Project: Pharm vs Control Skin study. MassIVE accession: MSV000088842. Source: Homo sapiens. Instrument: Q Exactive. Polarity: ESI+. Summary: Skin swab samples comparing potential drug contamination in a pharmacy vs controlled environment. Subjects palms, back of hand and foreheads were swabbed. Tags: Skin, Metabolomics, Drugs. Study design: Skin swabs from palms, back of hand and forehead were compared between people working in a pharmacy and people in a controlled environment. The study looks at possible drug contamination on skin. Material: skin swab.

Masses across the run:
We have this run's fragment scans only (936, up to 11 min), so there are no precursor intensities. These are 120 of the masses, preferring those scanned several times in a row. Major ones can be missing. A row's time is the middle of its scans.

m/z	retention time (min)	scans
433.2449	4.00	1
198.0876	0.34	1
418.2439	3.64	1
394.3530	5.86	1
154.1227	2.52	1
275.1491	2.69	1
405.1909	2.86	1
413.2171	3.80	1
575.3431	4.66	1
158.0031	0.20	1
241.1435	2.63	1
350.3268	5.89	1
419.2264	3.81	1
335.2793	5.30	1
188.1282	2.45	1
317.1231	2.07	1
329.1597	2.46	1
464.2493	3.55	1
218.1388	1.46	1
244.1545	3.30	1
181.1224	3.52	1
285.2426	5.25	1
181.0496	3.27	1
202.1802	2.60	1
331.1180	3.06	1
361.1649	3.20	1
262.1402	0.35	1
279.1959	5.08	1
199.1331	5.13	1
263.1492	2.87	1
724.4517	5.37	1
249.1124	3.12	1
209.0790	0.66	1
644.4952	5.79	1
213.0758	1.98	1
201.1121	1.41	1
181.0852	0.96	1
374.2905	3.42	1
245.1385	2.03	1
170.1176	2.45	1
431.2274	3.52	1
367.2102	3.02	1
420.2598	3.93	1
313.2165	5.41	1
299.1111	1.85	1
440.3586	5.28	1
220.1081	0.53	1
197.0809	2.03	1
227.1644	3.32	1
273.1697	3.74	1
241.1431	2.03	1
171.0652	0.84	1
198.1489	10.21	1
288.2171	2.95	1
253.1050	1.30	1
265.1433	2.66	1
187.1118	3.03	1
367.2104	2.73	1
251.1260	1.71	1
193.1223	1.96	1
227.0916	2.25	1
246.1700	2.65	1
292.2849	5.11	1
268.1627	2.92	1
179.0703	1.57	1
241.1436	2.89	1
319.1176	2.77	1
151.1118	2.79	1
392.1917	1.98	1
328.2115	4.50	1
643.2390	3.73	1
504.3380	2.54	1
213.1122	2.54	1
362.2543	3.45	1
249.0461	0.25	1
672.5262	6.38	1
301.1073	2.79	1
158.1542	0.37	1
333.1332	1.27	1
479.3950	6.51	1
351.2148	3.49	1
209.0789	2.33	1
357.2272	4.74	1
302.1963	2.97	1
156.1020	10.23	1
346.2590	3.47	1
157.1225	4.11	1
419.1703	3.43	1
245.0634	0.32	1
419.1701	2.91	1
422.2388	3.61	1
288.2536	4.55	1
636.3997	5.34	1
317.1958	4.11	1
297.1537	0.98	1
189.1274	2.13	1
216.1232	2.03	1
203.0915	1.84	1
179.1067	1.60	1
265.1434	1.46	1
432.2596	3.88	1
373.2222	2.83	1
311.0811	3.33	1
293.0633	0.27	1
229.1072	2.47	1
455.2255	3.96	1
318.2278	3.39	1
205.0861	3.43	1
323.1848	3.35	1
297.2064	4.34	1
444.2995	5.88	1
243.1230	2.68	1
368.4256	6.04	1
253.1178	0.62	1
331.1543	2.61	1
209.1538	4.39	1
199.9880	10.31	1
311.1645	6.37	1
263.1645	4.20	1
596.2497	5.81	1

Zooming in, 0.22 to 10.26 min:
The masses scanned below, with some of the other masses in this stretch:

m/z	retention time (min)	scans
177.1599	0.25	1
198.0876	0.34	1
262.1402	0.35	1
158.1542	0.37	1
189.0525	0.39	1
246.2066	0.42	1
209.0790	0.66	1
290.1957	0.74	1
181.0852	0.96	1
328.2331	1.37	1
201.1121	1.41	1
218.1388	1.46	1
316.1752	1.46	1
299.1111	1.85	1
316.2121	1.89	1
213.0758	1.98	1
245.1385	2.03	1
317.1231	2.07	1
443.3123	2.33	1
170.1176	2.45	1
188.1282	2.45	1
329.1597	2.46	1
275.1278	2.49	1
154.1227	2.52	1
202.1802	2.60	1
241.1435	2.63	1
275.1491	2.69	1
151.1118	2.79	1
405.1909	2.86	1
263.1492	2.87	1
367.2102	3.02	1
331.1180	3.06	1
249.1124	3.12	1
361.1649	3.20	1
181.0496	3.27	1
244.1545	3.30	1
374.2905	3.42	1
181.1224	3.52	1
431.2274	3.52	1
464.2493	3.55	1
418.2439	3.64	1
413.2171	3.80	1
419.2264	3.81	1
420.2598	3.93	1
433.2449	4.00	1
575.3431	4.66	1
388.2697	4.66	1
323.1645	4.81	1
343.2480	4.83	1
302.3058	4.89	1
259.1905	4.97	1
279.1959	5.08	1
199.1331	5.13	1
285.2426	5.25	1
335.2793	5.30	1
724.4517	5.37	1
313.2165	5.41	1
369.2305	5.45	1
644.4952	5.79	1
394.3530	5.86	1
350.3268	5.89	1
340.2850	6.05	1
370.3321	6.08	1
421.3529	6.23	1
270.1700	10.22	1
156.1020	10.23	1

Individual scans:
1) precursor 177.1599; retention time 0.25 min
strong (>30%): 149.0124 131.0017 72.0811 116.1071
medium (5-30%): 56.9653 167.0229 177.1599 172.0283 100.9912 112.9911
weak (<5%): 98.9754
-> Ion formula C8H21N2O2+; adduct and structure open. This scan alone may not settle the call. Some main peaks are unassigned, so the spectrum may be mixed.

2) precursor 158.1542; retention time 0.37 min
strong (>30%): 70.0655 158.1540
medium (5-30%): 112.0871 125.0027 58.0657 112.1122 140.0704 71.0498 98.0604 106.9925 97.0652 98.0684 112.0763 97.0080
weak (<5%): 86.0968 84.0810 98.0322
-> Likely formula C9H19NO ([M+H]+, ion C9H20NO+). (p = 0.83).
Annotated peaks:
  m/z 158.1540 precursor
  m/z 112.1122 C7H14N+
  m/z 86.0968 C5H12N+
  m/z 84.0810 C5H10N+
  m/z 71.0498 C4H7O+
  m/z 70.0655 C4H8N+
  m/z 58.0657 C3H8N+

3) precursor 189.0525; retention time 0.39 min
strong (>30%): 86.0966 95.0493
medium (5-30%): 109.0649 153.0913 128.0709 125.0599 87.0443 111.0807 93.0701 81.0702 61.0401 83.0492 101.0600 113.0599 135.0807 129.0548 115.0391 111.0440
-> By mass alone: 125.0599 C7H9O2+, 115.0391 C5H7O3+, 113.0599 C6H9O2+, 111.0440 C6H7O2+, 109.0649 C7H9O+, 101.0600 C5H9O2+, 95.0493 C6H7O+, 93.0701 C7H9+, 87.0443 C4H7O2+, 83.0492 C5H7O+, 81.0702 C6H9+. Formula: undetermined. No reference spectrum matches.

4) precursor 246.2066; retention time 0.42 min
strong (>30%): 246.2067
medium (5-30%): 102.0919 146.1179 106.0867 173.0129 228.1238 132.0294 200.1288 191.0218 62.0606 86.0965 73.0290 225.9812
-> Best ion formula, uncertain: C13H28NO3+. (p = 0.70).
Annotated peaks:
  m/z 246.2067 precursor
  m/z 146.1179 C7H16NO2+
  m/z 106.0867 C4H12NO2+
  m/z 102.0919 C5H12NO+
  m/z 86.0965 C5H12N+
  m/z 73.0290 C3H5O2+
  m/z 62.0606 C2H8NO+

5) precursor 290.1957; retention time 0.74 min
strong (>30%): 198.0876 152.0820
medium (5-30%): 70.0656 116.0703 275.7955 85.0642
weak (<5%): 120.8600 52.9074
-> By mass alone: 152.0820 C7H10N3O+, 116.0703 C5H10NO2+, 70.0656 C4H8N+. Formula: undetermined. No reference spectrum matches.

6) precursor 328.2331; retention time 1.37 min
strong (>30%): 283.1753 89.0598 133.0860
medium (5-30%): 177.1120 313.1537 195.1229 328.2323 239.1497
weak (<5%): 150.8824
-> Tentatively CCOCCOCCOCCOCCOCCOCCO (C14H30O7, [M+NH4]+). (p = 0.63). Likely class: Organooxygen compounds.
Possible structures for C14H30O7 [M+NH4]+ (probability):
  CCOCCOCCOCCOCCOCCOCCO, p=63%
  other, p=37%
Annotated peaks:
  m/z 328.2323 precursor
  m/z 283.1753 C12H27O7+
  m/z 239.1497 C10H23O6+
  m/z 195.1229 C8H19O5+
  m/z 177.1120 C8H17O4+
  m/z 133.0860 C6H13O3+
  m/z 89.0598 C4H9O2+

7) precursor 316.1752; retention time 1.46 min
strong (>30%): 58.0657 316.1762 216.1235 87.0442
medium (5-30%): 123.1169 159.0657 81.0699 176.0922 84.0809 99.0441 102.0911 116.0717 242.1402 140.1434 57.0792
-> Candidate ion formulas, none certain: C15H26NO6+, score 0.68. Under C15H26NO6+: fragments: 216.1235 C10H18NO4+, 176.0922 C7H14NO4+, 159.0657 C7H11O4+, 140.1434 C9H18N+, 123.1169 C9H15+, 102.0911 C5H12NO+, 99.0441 C5H7O2+, 87.0442 C4H7O2+, 84.0809 C5H10N+, 81.0699 C6H9+, 58.0657 C3H8N+. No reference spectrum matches.

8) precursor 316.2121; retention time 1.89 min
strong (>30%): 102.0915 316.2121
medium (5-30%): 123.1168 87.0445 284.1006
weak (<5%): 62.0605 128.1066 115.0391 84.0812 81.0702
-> Likely formula C16H29NO5 ([M+H]+, ion C16H30NO5+). (p = 0.89). Likely class: Fatty Acyls.
Possible structures for C16H29NO5 [M+H]+ (probability):
  COC(=O)CCC(=O)OCCN1C(C)(C)CC(O)CC1(C)C, p=11%
  CC1(C)CC(OC(=O)CCCC(=O)O)CC(C)(C)N1CCO (in silico), p=3%
  COC(=O)CCC(=O)OC1CC(C)(C)N(CCO)C(C)(C)C1 (in silico), p=3%
  other, p=83%
Annotated peaks:
  m/z 316.2121 precursor
  m/z 128.1066 C7H14NO+
  m/z 123.1168 C9H15+
  m/z 115.0391 C5H7O3+
  m/z 102.0915 C5H12NO+
  m/z 87.0445 C4H7O2+
  m/z 84.0812 C5H10N+
  m/z 81.0702 C6H9+
  m/z 62.0605 C2H8NO+

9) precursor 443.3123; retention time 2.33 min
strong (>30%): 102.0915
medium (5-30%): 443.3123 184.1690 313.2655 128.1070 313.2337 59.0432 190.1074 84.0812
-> By mass alone: 128.1070 C7H14NO+, 102.0915 C5H12NO+, 84.0812 C5H10N+. Candidate ion formulas, none certain: C23H43N2O6+, score 0.09. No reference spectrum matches.

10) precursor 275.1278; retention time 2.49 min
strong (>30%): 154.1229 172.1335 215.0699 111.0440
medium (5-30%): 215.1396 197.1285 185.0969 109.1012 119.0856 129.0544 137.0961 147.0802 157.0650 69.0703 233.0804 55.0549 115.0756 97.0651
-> Ion formula C16H19O4+; adduct and structure open. This scan alone may not settle the call. (p = 0.97).
Annotated peaks:
  m/z 233.0804 C13H13O4+
  m/z 215.0699 C13H11O3+
  m/z 185.0969 C13H13O+
  m/z 157.0650 C11H9O+
  m/z 147.0802 C10H11O+
  m/z 137.0961 C9H13O+
  m/z 129.0544 C6H9O3+
  m/z 119.0856 C9H11+
  m/z 115.0756 C6H11O2+
  m/z 111.0440 C6H7O2+
  m/z 109.1012 C8H13+
  m/z 97.0651 C6H9O+
  m/z 69.0703 C5H9+
  m/z 55.0549 C4H7+

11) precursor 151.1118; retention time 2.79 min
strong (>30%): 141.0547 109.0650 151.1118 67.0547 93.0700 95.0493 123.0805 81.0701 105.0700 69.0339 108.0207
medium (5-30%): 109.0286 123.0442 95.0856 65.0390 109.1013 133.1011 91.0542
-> Ion formula C10H15O+; adduct and structure open. (p = 1.00).
Annotated peaks:
  m/z 151.1118 precursor
  m/z 133.1011 C10H13+
  m/z 123.0805 C8H11O+
  m/z 109.1013 C8H13+
  m/z 109.0650 C7H9O+
  m/z 105.0700 C8H9+
  m/z 95.0856 C7H11+
  m/z 95.0493 C6H7O+
  m/z 93.0700 C7H9+
  m/z 91.0542 C7H7+
  m/z 81.0701 C6H9+
  m/z 69.0339 C4H5O+
  m/z 67.0547 C5H7+
  m/z 65.0390 C5H5+

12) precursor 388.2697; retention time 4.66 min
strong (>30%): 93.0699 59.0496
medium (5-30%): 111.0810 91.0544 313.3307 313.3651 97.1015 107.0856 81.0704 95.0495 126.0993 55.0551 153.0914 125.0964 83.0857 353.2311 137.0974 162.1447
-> Ion formula C20H38NO6+; adduct and structure open. (p = 0.91).
Annotated peaks:
  m/z 153.0914 C9H13O2+
  m/z 125.0964 C8H13O+
  m/z 111.0810 C7H11O+
  m/z 107.0856 C8H11+
  m/z 97.1015 C7H13+
  m/z 95.0495 C6H7O+
  m/z 93.0699 C7H9+
  m/z 91.0544 C7H7+
  m/z 83.0857 C6H11+
  m/z 81.0704 C6H9+
  m/z 59.0496 C3H7O+
  m/z 55.0551 C4H7+

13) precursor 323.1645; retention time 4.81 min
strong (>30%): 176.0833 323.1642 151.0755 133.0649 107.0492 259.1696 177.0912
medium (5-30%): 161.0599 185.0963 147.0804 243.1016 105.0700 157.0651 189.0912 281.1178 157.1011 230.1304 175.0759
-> Precursor ion composition C21H23O3+; no structure assigned.
Annotated peaks:
  m/z 323.1642 precursor
  m/z 281.1178 C18H17O3+
  m/z 243.1016 C15H15O3+
  m/z 189.0912 C12H13O2+
  m/z 185.0963 C13H13O+
  m/z 177.0912 C11H13O2+
  m/z 176.0833 C11H12O2+•
  m/z 175.0759 C11H11O2+
  m/z 161.0599 C10H9O2+
  m/z 157.1011 C12H13+
  m/z 157.0651 C11H9O+
  m/z 151.0755 C9H11O2+
  m/z 147.0804 C10H11O+
  m/z 133.0649 C9H9O+
  m/z 107.0492 C7H7O+
  m/z 105.0700 C8H9+

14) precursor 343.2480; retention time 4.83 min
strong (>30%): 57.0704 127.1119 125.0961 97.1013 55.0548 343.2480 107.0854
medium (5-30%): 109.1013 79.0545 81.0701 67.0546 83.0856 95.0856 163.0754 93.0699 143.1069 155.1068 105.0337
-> Ion formula C19H35O5+; adduct and structure open. (p = 1.00).
Annotated peaks:
  m/z 343.2480 precursor
  m/z 163.0754 C10H11O2+
  m/z 155.1068 C9H15O2+
  m/z 143.1069 C8H15O2+
  m/z 127.1119 C8H15O+
  m/z 125.0961 C8H13O+
  m/z 109.1013 C8H13+
  m/z 107.0854 C8H11+
  m/z 105.0337 C7H5O+
  m/z 97.1013 C7H13+
  m/z 95.0856 C7H11+
  m/z 93.0699 C7H9+
  m/z 83.0856 C6H11+
  m/z 81.0701 C6H9+
  m/z 79.0545 C6H7+
  m/z 67.0546 C5H7+
  m/z 57.0704 C4H9+
  m/z 55.0548 C4H7+

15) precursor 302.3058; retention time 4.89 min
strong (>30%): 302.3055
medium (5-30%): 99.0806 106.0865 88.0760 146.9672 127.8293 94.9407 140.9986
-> Ion formula C18H40NO2+; adduct and structure open. (p = 0.99).
Annotated peaks:
  m/z 302.3055 precursor
  m/z 106.0865 C4H12NO2+
  m/z 99.0806 C6H11O+
  m/z 88.0760 C4H10NO+

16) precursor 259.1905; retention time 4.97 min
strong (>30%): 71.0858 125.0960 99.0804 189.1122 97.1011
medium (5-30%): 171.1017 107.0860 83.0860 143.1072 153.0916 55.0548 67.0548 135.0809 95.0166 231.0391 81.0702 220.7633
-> Likely formula C14H26O4 ([M+H]+, ion C14H27O4+). (p = 0.98).
Possible structures for C14H26O4 [M+H]+ (probability):
  9-(3-methylbutoxy)-9-oxononanoic acid, CC(C)CCOC(=O)CCCCCCCC(=O)O, p=34%
  9-oxo-9-pentoxynonanoic acid, CCCCCOC(=O)CCCCCCCC(=O)O, p=14%
  8-hexanoyloxyoctanoic acid, CCCCCC(=O)OCCCCCCCC(=O)O (in silico), p=4%
  other, p=48%
Annotated peaks:
  m/z 189.1122 C9H17O4+
  m/z 171.1017 C9H15O3+
  m/z 143.1072 C8H15O2+
  m/z 135.0809 C9H11O+
  m/z 125.0960 C8H13O+
  m/z 107.0860 C8H11+
  m/z 99.0804 C6H11O+
  m/z 97.1011 C7H13+
  m/z 83.0860 C6H11+
  m/z 81.0702 C6H9+
  m/z 71.0858 C5H11+
  m/z 67.0548 C5H7+
  m/z 55.0548 C4H7+

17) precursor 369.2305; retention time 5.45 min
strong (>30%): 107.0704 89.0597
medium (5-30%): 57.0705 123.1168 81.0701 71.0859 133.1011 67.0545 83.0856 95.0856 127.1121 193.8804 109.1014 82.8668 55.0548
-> [M+H]+ of C17H36O6S; a weak lead is 2-(2-tridecoxyethoxy)ethyl hydrogen sulfate, CCCCCCCCCCCCCOCCOCCOS(=O)(=O)O or something close to it. (p = 0.61). Likely class: Organic sulfuric acids and derivatives.
Annotated peaks:
  m/z 133.1011 C10H13+
  m/z 127.1121 C8H15O+
  m/z 123.1168 C9H15+
  m/z 109.1014 C8H13+
  m/z 107.0704 C4H11O3+
  m/z 95.0856 C7H11+
  m/z 89.0597 C4H9O2+
  m/z 83.0856 C6H11+
  m/z 81.0701 C6H9+
  m/z 71.0859 C5H11+
  m/z 67.0545 C5H7+
  m/z 57.0705 C4H9+
  m/z 55.0548 C4H7+

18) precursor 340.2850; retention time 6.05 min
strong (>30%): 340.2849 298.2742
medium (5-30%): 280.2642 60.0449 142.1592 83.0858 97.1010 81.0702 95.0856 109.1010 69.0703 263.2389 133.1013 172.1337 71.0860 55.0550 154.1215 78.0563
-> Likely formula C20H37NO3 ([M+H]+, ion C20H38NO3+). (p = 0.77). Likely class: Fatty Acyls.
Annotated peaks:
  m/z 340.2849 precursor
  m/z 298.2742 C18H36NO2+
  m/z 280.2642 C18H34NO+
  m/z 172.1337 C9H18NO2+
  m/z 142.1592 C9H20N+
  m/z 133.1013 C10H13+
  m/z 109.1010 C8H13+
  m/z 97.1010 C7H13+
  m/z 95.0856 C7H11+
  m/z 83.0858 C6H11+
  m/z 81.0702 C6H9+
  m/z 71.0860 C5H11+
  m/z 69.0703 C5H9+
  m/z 60.0449 C2H6NO+
  m/z 55.0550 C4H7+

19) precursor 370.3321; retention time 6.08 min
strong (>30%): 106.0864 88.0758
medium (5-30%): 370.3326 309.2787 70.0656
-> Level 3: C22H43NO3 | [M+H]+ | FA 18:1 amide of diethanolamine or isomer.
Annotated peaks:
  m/z 370.3326 precursor
  m/z 309.2787 C20H37O2+
  m/z 106.0864 C4H12NO2+
  m/z 88.0758 C4H10NO+
  m/z 70.0656 C4H8N+

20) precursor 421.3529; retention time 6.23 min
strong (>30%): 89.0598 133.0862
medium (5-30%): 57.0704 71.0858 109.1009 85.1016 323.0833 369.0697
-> Likely formula C23H48O6 ([M+H]+, ion C23H49O6+). (p = 0.95). Likely class: Organooxygen compounds.
Possible structures for C23H48O6 [M+H]+ (probability):
  2-[2-[2-[2-(2-tridecoxyethoxy)ethoxy]ethoxy]ethoxy]ethanol, CCCCCCCCCCCCCOCCOCCOCCOCCOCCO, p=48%
  other, p=52%
Annotated peaks:
  m/z 109.1009 C8H13+
  m/z 85.1016 C6H13+
  m/z 71.0858 C5H11+
  m/z 57.0704 C4H9+

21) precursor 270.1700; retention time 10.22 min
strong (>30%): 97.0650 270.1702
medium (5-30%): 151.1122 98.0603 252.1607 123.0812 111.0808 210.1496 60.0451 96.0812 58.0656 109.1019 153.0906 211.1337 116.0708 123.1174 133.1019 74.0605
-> Ion formula C14H24NO4+; adduct and structure open. (p = 0.97).
Annotated peaks:
  m/z 270.1702 precursor
  m/z 252.1607 C14H22NO3+
  m/z 211.1337 C12H19O3+
  m/z 210.1496 C12H20NO2+
  m/z 153.0906 C9H13O2+
  m/z 151.1122 C10H15O+
  m/z 133.1019 C10H13+
  m/z 123.1174 C9H15+
  m/z 123.0812 C8H11O+
  m/z 116.0708 C5H10NO2+
  m/z 111.0808 C7H11O+
  m/z 109.1019 C8H13+
  m/z 98.0603 C5H8NO+
  m/z 97.0650 C6H9O+
  m/z 96.0812 C6H10N+
  m/z 74.0605 C3H8NO+
  m/z 60.0451 C2H6NO+
  m/z 58.0656 C3H8N+

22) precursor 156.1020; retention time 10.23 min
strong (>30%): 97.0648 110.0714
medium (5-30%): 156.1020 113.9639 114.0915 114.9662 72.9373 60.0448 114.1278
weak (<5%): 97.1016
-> Ion formula C8H14NO2+; adduct and structure open. (p = 1.00).
Possible structures for C8H13NO2 [M+H]+ (probability):
  N-acetylhex-2-enamide, CCCC=CC(=O)NC(C)=O, p=42%
  N-acetyl-2-methylpent-2-enamide, CCC=C(C)C(=O)NC(C)=O, p=3%
  other, p=55%
Annotated peaks:
  m/z 156.1020 precursor
  m/z 114.0915 C6H12NO+
  m/z 97.1016 C7H13+
  m/z 97.0648 C6H9O+
  m/z 60.0448 C2H6NO+

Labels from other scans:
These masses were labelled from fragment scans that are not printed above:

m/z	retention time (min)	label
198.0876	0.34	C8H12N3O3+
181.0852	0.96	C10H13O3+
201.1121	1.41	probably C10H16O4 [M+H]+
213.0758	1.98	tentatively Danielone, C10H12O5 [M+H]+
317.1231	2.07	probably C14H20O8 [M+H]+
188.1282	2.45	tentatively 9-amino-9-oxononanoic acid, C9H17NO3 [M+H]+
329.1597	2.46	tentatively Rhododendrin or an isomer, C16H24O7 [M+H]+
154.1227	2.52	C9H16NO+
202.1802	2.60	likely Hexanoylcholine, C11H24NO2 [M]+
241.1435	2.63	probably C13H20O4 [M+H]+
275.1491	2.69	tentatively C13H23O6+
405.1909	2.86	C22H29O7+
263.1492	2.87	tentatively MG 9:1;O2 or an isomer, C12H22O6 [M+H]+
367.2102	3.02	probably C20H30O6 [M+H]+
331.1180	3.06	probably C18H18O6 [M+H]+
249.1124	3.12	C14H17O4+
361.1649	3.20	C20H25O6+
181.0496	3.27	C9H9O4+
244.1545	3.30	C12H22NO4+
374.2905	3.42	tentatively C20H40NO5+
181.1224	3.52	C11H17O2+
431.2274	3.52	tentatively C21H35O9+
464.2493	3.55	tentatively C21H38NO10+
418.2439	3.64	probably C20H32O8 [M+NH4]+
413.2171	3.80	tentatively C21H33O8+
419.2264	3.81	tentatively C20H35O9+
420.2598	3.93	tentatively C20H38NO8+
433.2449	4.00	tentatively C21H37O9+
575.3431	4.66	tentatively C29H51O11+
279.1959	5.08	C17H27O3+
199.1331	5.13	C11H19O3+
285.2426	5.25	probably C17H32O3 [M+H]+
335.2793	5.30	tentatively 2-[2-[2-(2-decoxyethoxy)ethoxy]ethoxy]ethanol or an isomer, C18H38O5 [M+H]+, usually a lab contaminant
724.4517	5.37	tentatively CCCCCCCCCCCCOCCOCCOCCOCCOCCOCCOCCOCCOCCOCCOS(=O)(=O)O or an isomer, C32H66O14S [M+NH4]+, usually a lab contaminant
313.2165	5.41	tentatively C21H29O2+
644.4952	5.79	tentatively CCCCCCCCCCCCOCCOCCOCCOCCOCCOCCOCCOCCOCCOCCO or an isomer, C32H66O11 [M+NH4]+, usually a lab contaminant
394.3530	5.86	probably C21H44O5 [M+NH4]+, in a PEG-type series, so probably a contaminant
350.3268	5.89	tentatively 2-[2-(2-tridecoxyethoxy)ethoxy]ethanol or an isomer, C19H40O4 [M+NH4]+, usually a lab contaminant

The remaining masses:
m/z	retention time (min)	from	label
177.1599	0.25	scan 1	probably C8H21N2O2+ (the spectrum may be mixed)
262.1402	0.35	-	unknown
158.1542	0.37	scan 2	probably C9H19NO [M+H]+
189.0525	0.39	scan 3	unknown
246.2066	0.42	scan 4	tentatively C13H28NO3+
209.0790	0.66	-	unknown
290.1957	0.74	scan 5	unknown
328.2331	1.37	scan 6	tentatively CCOCCOCCOCCOCCOCCOCCO, C14H30O7 [M+NH4]+, usually a lab contaminant
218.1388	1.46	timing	probably [M+NH4]+ of the molecule that gives 201.1121 (C10H16O4)
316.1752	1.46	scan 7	unknown
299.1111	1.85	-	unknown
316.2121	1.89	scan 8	probably C16H29NO5 [M+H]+
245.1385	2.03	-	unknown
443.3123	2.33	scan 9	unknown
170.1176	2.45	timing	probably [M+H-H2O]+ of the molecule that gives 188.1282 (tentatively 9-amino-9-oxononanoic acid)
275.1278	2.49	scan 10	probably C16H19O4+
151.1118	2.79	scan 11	C10H15O+
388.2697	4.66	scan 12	C20H38NO6+
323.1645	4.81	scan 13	C21H23O3+
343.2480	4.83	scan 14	C19H35O5+
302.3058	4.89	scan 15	C18H40NO2+
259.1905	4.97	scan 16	probably C14H26O4 [M+H]+
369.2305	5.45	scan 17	tentatively 2-(2-tridecoxyethoxy)ethyl hydrogen sulfate or an isomer, C17H36O6S [M+H]+, usually a lab contaminant
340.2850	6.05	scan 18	probably C20H37NO3 [M+H]+
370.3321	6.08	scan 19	tentatively FA 18:1 amide of diethanolamine or an isomer, C22H43NO3 [M+H]+, usually a lab contaminant
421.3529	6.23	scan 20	probably C23H48O6 [M+H]+
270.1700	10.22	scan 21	C14H24NO4+
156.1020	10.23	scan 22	C8H14NO2+

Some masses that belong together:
- At 1.41 min, 2 masses probably come from one molecule, C10H16O4: 201.1121 [M+H]+ and 218.1388 [M+NH4]+.
- At 2.45 min, 2 masses probably come from one molecule, tentatively 9-amino-9-oxononanoic acid (C9H17NO3): 188.1282 [M+H]+ and 170.1176 [M+H-H2O]+.